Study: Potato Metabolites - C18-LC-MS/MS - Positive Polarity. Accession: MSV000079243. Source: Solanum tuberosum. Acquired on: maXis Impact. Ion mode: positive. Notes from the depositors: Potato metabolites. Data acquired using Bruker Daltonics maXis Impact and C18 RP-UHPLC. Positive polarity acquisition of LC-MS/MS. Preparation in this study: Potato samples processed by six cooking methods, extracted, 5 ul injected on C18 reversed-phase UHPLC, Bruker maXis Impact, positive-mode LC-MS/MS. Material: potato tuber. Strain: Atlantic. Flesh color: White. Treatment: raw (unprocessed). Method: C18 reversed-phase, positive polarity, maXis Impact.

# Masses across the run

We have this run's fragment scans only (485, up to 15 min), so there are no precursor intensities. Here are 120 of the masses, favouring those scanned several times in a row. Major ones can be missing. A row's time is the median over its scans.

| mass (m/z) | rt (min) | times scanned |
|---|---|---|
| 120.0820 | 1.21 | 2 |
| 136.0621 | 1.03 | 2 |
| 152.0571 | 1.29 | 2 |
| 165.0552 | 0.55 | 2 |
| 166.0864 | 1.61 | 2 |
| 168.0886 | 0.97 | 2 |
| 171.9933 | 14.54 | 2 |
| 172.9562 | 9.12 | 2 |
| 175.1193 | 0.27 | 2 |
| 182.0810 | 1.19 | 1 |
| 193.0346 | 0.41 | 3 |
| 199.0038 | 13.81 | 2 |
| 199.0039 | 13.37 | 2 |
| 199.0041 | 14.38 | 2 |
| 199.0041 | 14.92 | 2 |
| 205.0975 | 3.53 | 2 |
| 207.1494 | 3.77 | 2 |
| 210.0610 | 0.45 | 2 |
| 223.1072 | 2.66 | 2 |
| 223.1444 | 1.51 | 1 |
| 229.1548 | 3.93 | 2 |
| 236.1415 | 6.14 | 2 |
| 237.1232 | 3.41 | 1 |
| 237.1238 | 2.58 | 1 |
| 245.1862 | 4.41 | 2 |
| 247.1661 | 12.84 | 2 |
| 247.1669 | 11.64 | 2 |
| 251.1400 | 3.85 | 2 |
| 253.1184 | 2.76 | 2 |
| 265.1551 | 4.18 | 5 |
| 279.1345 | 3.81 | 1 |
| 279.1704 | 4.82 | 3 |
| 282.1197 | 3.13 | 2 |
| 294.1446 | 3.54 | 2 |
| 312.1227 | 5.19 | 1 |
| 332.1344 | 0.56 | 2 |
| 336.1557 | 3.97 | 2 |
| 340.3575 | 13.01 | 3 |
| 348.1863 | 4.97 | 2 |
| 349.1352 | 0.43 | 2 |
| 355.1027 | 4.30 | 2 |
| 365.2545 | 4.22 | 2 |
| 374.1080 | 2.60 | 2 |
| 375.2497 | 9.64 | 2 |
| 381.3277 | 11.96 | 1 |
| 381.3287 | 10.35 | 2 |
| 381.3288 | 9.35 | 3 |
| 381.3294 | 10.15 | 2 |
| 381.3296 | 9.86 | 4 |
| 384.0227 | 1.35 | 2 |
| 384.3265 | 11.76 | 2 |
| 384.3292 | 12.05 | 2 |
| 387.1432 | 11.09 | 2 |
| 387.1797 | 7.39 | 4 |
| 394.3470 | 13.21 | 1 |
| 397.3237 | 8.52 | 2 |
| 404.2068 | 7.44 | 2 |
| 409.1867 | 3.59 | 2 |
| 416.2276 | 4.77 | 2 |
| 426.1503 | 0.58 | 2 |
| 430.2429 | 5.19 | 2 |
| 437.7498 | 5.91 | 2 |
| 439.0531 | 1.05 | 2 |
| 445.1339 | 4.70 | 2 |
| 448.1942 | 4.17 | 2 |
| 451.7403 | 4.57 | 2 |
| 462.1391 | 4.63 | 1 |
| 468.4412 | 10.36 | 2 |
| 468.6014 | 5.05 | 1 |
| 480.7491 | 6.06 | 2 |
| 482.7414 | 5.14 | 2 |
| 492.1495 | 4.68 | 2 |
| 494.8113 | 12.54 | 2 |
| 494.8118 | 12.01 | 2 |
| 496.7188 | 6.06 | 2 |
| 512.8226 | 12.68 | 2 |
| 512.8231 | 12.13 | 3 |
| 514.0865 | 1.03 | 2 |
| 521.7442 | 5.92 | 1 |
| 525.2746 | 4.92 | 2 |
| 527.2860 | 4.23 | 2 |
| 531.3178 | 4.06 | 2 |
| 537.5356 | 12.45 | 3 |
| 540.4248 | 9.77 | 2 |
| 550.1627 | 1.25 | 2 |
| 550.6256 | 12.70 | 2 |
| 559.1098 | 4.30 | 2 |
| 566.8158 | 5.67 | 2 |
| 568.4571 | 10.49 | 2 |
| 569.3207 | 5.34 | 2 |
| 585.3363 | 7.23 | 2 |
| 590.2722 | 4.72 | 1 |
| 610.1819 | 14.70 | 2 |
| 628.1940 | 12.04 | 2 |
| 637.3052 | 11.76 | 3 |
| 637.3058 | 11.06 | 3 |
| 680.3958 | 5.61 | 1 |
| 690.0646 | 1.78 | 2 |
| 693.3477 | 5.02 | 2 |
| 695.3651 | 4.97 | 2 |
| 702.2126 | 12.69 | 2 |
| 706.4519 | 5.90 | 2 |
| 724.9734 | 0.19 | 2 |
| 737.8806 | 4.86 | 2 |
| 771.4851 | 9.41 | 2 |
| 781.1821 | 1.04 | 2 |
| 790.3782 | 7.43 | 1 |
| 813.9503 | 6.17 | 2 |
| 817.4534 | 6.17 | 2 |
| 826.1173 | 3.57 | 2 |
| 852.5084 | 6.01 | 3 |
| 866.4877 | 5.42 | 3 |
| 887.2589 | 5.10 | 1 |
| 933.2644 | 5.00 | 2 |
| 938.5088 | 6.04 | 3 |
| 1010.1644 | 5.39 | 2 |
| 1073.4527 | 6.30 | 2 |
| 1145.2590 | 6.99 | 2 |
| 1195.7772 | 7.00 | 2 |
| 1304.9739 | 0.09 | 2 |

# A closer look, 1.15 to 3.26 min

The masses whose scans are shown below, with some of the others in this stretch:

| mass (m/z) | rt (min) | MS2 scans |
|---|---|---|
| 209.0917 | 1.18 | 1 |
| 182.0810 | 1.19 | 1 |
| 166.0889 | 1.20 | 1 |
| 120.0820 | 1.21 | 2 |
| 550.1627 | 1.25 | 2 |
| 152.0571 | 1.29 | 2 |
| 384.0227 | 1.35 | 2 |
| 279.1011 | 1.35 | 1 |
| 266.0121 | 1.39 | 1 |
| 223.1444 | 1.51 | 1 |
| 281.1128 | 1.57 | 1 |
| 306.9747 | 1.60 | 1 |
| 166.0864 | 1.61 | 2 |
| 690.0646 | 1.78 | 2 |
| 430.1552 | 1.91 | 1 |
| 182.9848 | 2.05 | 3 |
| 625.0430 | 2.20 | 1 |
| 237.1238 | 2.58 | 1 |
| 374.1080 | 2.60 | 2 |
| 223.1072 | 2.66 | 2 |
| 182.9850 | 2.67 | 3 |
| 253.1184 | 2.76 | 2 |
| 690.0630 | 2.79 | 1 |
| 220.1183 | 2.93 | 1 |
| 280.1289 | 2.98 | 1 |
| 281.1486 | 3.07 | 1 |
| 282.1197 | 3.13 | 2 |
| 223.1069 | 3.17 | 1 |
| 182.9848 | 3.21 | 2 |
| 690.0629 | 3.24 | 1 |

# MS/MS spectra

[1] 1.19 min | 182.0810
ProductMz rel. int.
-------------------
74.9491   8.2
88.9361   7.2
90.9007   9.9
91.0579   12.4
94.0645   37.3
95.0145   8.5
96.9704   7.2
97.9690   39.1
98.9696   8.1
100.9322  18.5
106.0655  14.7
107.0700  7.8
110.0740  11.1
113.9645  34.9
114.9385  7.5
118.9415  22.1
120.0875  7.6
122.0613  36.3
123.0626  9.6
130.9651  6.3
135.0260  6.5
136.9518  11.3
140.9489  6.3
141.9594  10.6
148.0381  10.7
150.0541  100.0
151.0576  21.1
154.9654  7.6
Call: C9H12NO3+; most likely C9H11NO3 as [M+H]+. No structure assigned.
Annotated peaks: 94.0645 C6H8N+; 106.0655 C7H8N+; 122.0613 C7H8NO+; 148.0381 C8H6NO2+; 150.0541 C8H8NO2+

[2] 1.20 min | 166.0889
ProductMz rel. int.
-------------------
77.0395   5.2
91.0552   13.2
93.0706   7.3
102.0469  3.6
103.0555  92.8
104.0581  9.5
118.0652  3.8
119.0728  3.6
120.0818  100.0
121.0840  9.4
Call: Fragments with one fitting formula: 120.0818 C8H10N+, 103.0555 C8H7+, 93.0706 C7H9+, 91.0552 C7H7+, 77.0395 C6H5+. Commonly read as 120.0818 (phenylalanine immonium), though other structures fit.

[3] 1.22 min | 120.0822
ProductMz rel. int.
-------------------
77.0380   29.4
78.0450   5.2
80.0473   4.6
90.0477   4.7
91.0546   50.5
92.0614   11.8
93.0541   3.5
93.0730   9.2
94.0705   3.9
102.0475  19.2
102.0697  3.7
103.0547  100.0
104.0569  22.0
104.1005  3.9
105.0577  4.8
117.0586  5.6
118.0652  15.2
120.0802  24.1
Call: Neutral losses: NH3 to 103.0547. Fragments with one fitting formula: 118.0652 C8H8N+, 103.0547 C8H7+, 91.0546 C7H7+. Commonly read as 91.0546 (benzyl or tropylium), though other structures fit.

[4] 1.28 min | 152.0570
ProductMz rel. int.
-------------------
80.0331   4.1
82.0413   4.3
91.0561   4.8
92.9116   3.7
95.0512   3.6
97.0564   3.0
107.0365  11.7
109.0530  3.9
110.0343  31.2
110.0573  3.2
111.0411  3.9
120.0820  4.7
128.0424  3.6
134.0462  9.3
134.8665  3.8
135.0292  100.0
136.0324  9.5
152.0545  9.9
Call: Composition C5H6N5O+; not identified further. This scan alone may not settle the call.
Annotated peaks: 107.0365 C4H3N4+; 110.0343 C4H4N3O+; 134.0462 C5H4N5+; 135.0292 C5H3N4O+

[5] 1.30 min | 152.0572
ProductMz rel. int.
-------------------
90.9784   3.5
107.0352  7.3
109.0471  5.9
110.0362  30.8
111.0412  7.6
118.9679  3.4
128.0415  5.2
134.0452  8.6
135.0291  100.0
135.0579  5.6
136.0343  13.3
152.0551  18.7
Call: Composition C5H6N5O+; not identified further. Class: Imidazopyrimidines. This scan alone may not settle the call.
Annotated peaks: 107.0352 C4H3N4+; 110.0362 C4H4N3O+; 134.0452 C5H4N5+; 135.0291 C5H3N4O+; 152.0551 C5H6N5O+ (precursor)

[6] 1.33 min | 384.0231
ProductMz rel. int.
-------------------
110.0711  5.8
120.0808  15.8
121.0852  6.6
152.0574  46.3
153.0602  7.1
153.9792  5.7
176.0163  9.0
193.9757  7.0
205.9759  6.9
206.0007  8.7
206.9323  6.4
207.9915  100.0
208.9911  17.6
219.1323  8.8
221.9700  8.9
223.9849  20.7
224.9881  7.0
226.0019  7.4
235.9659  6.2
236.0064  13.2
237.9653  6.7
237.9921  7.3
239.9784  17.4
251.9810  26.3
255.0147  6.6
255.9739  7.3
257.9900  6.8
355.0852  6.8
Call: Neutral losses: C5H8O4 to 251.9810, C6H8O6 to 207.9915. Fragments with one fitting formula: 120.0808 C8H10N+. Commonly read as 120.0808 (phenylalanine immonium), though other structures fit. Tentative formulas, best first: C15H15ClN3O3S2+ 0.09.

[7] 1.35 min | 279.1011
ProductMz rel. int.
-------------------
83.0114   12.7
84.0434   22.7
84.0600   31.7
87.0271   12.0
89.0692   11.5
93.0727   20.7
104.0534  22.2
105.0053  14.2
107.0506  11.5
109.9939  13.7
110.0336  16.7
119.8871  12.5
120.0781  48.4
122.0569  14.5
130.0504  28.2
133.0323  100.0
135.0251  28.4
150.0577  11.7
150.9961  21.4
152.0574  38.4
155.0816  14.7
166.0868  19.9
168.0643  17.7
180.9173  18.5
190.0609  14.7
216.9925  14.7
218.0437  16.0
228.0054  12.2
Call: Likely gamma-Glutamylmethionine, CSCCC(NC(=O)CCC(N)C(=O)O)C(=O)O or a close isomer (C10H18N2O5S, [M+H]+). This scan alone may not settle the call.
Annotated peaks: 84.0434 C4H6NO+; 87.0271 C4H7S+; 104.0534 C4H10NS+; 109.9939 C4H2N2S+•; 130.0504 C5H8NO3+; 133.0323 C5H9O2S+; 135.0251 C8H7S+; 150.0577 C5H12NO2S+; 152.0574 C7H8N2O2+•; 155.0816 C7H11N2O2+; 166.0868 C9H12NO2+; 168.0643 C8H10NO3+
Chance of each structure for C10H18N2O5S [M+H]+: gamma-Glutamylmethionine, CSCCC(NC(=O)CCC(N)C(=O)O)C(=O)O 38%; other 62%

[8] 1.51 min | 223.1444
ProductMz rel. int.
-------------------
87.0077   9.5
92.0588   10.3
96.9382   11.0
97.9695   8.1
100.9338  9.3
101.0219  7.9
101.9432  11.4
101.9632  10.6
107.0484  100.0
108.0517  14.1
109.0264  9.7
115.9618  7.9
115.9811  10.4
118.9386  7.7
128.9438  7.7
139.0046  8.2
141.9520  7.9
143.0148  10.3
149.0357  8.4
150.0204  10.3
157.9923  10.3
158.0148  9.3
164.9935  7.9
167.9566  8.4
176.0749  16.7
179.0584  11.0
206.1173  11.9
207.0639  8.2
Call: Ion formula probably C12H19N2O2+.
Annotated peaks: 107.0484 C7H7O+; 206.1173 C12H16NO2+

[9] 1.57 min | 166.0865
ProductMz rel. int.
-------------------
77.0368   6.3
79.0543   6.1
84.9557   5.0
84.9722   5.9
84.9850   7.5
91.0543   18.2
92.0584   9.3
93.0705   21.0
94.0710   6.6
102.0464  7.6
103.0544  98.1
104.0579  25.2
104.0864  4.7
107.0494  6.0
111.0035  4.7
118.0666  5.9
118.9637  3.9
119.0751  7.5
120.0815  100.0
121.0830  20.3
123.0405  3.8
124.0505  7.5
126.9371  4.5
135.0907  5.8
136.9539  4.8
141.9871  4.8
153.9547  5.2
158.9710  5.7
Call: [M+H]+ of C9H11NO2, probably Phenylalanine, NC(Cc1ccccc1)C(=O)O. This scan alone may not settle the call.
Annotated peaks: 79.0543 C6H7+; 91.0543 C7H7+ benzyl/tropylium; 93.0705 C7H9+; 103.0544 C8H7+; 107.0494 C7H7O+; 120.0815 C8H10N+ phenylalanine immonium
Chance of each structure for C9H11NO2 [M+H]+: Phenylalanine, NC(Cc1ccccc1)C(=O)O 74%; 2-amino-2-cyclohepta-2,4,6-trien-1-ylacetic acid, NC(C(=O)O)C1C=CC=CC=C1 6%; other 20%

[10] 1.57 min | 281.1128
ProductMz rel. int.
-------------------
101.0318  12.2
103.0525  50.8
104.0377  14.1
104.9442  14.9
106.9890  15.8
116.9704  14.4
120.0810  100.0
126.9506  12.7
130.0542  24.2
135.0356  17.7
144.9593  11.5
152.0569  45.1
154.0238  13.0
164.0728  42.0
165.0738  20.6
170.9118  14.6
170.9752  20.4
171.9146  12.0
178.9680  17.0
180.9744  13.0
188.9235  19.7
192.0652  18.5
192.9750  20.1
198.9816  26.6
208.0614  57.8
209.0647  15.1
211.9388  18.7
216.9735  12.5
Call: Ion formula probably C13H17N2O5+. Some main peaks are unassigned, so the spectrum may be mixed.

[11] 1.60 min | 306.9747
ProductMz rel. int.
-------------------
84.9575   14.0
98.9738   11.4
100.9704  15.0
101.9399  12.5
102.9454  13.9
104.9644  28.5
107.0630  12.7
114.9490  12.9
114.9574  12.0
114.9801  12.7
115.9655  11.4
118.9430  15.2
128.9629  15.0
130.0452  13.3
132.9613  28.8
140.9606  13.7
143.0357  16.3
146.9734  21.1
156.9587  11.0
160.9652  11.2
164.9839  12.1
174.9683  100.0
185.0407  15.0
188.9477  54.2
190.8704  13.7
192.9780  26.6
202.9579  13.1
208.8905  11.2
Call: Tentative formulas, best first: C7H10NaO8P2+ 0.15.

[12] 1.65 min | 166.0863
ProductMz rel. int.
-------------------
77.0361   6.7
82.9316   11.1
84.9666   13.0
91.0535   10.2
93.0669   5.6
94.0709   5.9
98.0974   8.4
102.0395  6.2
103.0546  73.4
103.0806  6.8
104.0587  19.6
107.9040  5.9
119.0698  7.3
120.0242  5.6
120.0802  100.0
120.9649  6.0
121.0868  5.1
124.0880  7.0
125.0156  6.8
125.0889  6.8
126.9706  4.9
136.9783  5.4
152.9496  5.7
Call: [M+H]+ of C9H11NO2, probably Phenylalanine, NC(Cc1ccccc1)C(=O)O. This scan alone may not settle the call.
Annotated peaks: 91.0535 C7H7+ benzyl/tropylium; 103.0546 C8H7+; 120.0802 C8H10N+ phenylalanine immonium
Chance of each structure for C9H11NO2 [M+H]+: Phenylalanine, NC(Cc1ccccc1)C(=O)O 73%; 2-amino-2-cyclohepta-2,4,6-trien-1-ylacetic acid, NC(C(=O)O)C1C=CC=CC=C1 6%; other 21%

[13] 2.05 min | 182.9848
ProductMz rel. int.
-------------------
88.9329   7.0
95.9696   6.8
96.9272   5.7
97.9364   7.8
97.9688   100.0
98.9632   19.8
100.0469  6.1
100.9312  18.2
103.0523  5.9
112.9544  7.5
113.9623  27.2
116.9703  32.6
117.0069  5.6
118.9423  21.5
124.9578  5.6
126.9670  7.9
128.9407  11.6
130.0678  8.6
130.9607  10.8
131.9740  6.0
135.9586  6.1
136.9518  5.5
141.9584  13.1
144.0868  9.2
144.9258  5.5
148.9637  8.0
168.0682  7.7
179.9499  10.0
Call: Likely inorganic or metal-containing ion.

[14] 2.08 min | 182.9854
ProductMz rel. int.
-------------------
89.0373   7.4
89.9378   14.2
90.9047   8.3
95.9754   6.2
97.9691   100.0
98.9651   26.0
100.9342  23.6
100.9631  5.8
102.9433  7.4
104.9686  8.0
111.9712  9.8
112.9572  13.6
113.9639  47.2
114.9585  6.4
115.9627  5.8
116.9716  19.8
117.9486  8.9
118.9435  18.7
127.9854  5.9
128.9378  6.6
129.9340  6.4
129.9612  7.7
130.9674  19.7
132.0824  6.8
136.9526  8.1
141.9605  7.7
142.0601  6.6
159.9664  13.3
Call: Likely inorganic or metal-containing ion. This scan alone may not settle the call.

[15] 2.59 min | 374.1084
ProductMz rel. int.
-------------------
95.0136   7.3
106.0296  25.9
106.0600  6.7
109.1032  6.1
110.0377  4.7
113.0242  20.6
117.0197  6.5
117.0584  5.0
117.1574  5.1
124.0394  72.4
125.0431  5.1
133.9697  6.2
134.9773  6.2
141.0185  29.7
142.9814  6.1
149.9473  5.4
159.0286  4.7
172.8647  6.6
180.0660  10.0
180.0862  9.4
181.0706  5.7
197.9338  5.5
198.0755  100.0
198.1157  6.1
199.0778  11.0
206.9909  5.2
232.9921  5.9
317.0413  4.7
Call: C15H20NO10+; most likely C15H19NO10 as [M+H]+. No structure assigned.
Annotated peaks: 95.0136 C5H3O2+; 106.0296 C6H4NO+; 113.0242 C5H5O3+; 124.0394 C6H6NO2+; 141.0185 C6H5O4+; 159.0286 C6H7O5+; 180.0660 C9H10NO3+; 180.0862 C6H14NO5+; 181.0706 C6H13O6+; 198.0755 C9H12NO4+; 232.9921 C7H5O9+
Chance of each structure for C15H19NO10 [M+H]+: O=C(OCC(O)COC1OC(C(=O)O)C(O)C(O)C1O)c1cccnc1 (in silico) 11%; O=C(OCC(CO)OC1OC(C(=O)O)C(O)C(O)C1O)c1cccnc1 (in silico) 5%; other 84%

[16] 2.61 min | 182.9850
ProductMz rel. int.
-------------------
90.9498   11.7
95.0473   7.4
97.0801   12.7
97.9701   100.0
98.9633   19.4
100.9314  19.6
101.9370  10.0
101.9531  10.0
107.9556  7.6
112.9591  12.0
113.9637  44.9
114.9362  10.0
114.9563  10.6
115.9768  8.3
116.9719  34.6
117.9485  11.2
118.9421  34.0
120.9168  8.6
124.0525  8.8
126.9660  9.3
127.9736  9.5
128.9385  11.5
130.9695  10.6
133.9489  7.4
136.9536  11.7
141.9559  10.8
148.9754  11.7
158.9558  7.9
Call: Likely inorganic or metal-containing ion. This scan alone may not settle the call.

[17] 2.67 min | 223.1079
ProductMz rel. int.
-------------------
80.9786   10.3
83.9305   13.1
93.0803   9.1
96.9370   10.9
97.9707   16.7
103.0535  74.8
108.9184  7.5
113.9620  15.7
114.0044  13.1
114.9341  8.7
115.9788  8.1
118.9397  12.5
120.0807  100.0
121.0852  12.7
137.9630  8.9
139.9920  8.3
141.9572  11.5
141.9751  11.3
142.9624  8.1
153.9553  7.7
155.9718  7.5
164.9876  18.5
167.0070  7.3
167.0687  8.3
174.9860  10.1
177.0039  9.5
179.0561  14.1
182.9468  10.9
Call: C11H15N2O3+; most likely C11H14N2O3 as [M+H]+. No structure assigned.

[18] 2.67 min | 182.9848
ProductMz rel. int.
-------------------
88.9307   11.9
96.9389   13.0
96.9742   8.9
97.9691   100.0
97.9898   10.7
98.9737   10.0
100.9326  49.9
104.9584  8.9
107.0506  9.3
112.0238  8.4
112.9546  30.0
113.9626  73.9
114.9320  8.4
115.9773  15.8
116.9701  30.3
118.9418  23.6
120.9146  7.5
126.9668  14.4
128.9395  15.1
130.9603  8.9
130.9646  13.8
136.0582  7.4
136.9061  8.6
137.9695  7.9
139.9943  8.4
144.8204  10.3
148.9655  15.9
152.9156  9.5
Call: Likely inorganic or metal-containing ion. This scan alone may not settle the call.

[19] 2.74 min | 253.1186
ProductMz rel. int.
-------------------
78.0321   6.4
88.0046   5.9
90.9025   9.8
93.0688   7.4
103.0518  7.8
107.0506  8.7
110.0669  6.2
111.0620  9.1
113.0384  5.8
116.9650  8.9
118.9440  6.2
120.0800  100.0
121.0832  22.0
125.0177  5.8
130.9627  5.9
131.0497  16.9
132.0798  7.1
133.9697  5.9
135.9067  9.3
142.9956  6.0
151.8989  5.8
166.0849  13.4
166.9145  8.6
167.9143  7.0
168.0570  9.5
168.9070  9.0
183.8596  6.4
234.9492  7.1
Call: C12H17N2O4+; most likely C12H16N2O4 as [M+H]+. No structure assigned.
Annotated peaks: 93.0688 C7H9+; 113.0384 C9H5+; 120.0800 C8H10N+; 131.0497 C9H7O+; 132.0798 C9H10N+

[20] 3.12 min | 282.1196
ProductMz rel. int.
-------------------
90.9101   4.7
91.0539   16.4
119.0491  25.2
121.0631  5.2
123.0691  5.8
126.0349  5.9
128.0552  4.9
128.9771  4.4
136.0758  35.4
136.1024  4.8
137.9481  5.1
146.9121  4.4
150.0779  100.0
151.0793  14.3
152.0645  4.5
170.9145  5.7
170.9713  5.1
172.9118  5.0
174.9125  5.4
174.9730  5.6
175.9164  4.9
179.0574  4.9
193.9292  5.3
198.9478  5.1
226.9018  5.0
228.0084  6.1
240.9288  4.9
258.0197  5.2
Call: Ion formula probably C11H16N5O4+. Class: Purine nucleosides.
Annotated peaks: 91.0539 C7H7+; 119.0491 C8H7O+; 136.0758 C8H10NO+; 150.0779 C6H8N5+; 179.0574 C7H7N4O2+

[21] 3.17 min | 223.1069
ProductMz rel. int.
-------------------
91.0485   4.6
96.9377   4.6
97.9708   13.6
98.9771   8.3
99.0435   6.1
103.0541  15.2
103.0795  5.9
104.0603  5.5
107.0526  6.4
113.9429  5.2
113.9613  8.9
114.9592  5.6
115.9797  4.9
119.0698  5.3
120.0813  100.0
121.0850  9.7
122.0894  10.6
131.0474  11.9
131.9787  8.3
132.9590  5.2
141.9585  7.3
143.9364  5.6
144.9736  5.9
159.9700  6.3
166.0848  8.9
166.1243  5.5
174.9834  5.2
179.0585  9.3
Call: C11H15N2O3+; most likely C11H14N2O3 as [M+H]+. No structure assigned.
Annotated peaks: 99.0435 C5H7O2+; 103.0541 C8H7+; 119.0698 C5H11O3+; 120.0813 C8H10N+
Chance of each structure for C11H14N2O3 [M+H]+: Glycyl-phenylalanine, NCC(=O)NC(Cc1ccccc1)C(=O)O 28%; other 72%

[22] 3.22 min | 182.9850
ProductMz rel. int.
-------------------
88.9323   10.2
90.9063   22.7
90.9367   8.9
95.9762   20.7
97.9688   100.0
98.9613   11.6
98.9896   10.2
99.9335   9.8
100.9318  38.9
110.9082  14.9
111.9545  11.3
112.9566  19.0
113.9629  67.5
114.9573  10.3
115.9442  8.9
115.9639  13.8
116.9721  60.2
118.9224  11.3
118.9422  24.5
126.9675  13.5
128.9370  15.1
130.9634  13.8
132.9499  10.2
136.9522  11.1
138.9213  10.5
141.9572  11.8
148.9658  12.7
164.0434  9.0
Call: Likely inorganic or metal-containing ion.

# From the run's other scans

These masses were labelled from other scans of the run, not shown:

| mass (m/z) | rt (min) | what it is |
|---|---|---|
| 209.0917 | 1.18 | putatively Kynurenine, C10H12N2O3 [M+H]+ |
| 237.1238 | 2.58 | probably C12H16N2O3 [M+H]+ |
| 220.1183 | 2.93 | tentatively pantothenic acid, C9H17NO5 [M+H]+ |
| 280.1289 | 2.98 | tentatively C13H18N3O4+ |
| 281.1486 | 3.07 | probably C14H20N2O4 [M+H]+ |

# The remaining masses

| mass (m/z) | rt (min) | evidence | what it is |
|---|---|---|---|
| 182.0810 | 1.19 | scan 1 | probably C9H11NO3 [M+H]+ |
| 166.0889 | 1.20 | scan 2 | unlabelled |
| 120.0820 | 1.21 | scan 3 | unlabelled |
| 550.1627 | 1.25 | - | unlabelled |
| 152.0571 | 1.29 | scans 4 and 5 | probably C5H6N5O+ |
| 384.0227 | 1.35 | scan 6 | unlabelled |
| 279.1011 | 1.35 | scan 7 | likely gamma-Glutamylmethionine or an isomer, C10H18N2O5S [M+H]+ |
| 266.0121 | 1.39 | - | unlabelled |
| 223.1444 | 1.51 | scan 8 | tentatively C12H19N2O2+ |
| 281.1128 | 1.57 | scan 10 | tentatively C13H17N2O5+ (the spectrum may be mixed) |
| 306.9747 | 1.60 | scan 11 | unlabelled |
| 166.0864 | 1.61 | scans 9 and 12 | likely Phenylalanine, C9H11NO2 [M+H]+ |
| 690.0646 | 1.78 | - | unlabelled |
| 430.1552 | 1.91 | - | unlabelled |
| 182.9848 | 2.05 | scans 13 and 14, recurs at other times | probably an inorganic or metal-containing ion (perhaps background, or a peak's tail) |
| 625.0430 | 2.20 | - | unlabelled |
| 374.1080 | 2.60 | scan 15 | probably C15H19NO10 [M+H]+ |
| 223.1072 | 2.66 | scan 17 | probably C11H14N2O3 [M+H]+ |
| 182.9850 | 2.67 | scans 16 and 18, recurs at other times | probably an inorganic or metal-containing ion (perhaps background, or a peak's tail) |
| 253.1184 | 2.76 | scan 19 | probably C12H16N2O4 [M+H]+ |
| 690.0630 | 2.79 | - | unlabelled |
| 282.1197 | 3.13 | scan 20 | tentatively C11H16N5O4+ |
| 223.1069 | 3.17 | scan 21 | probably C11H14N2O3 [M+H]+ |
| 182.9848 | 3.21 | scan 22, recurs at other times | probably an inorganic or metal-containing ion (perhaps background, or a peak's tail) |
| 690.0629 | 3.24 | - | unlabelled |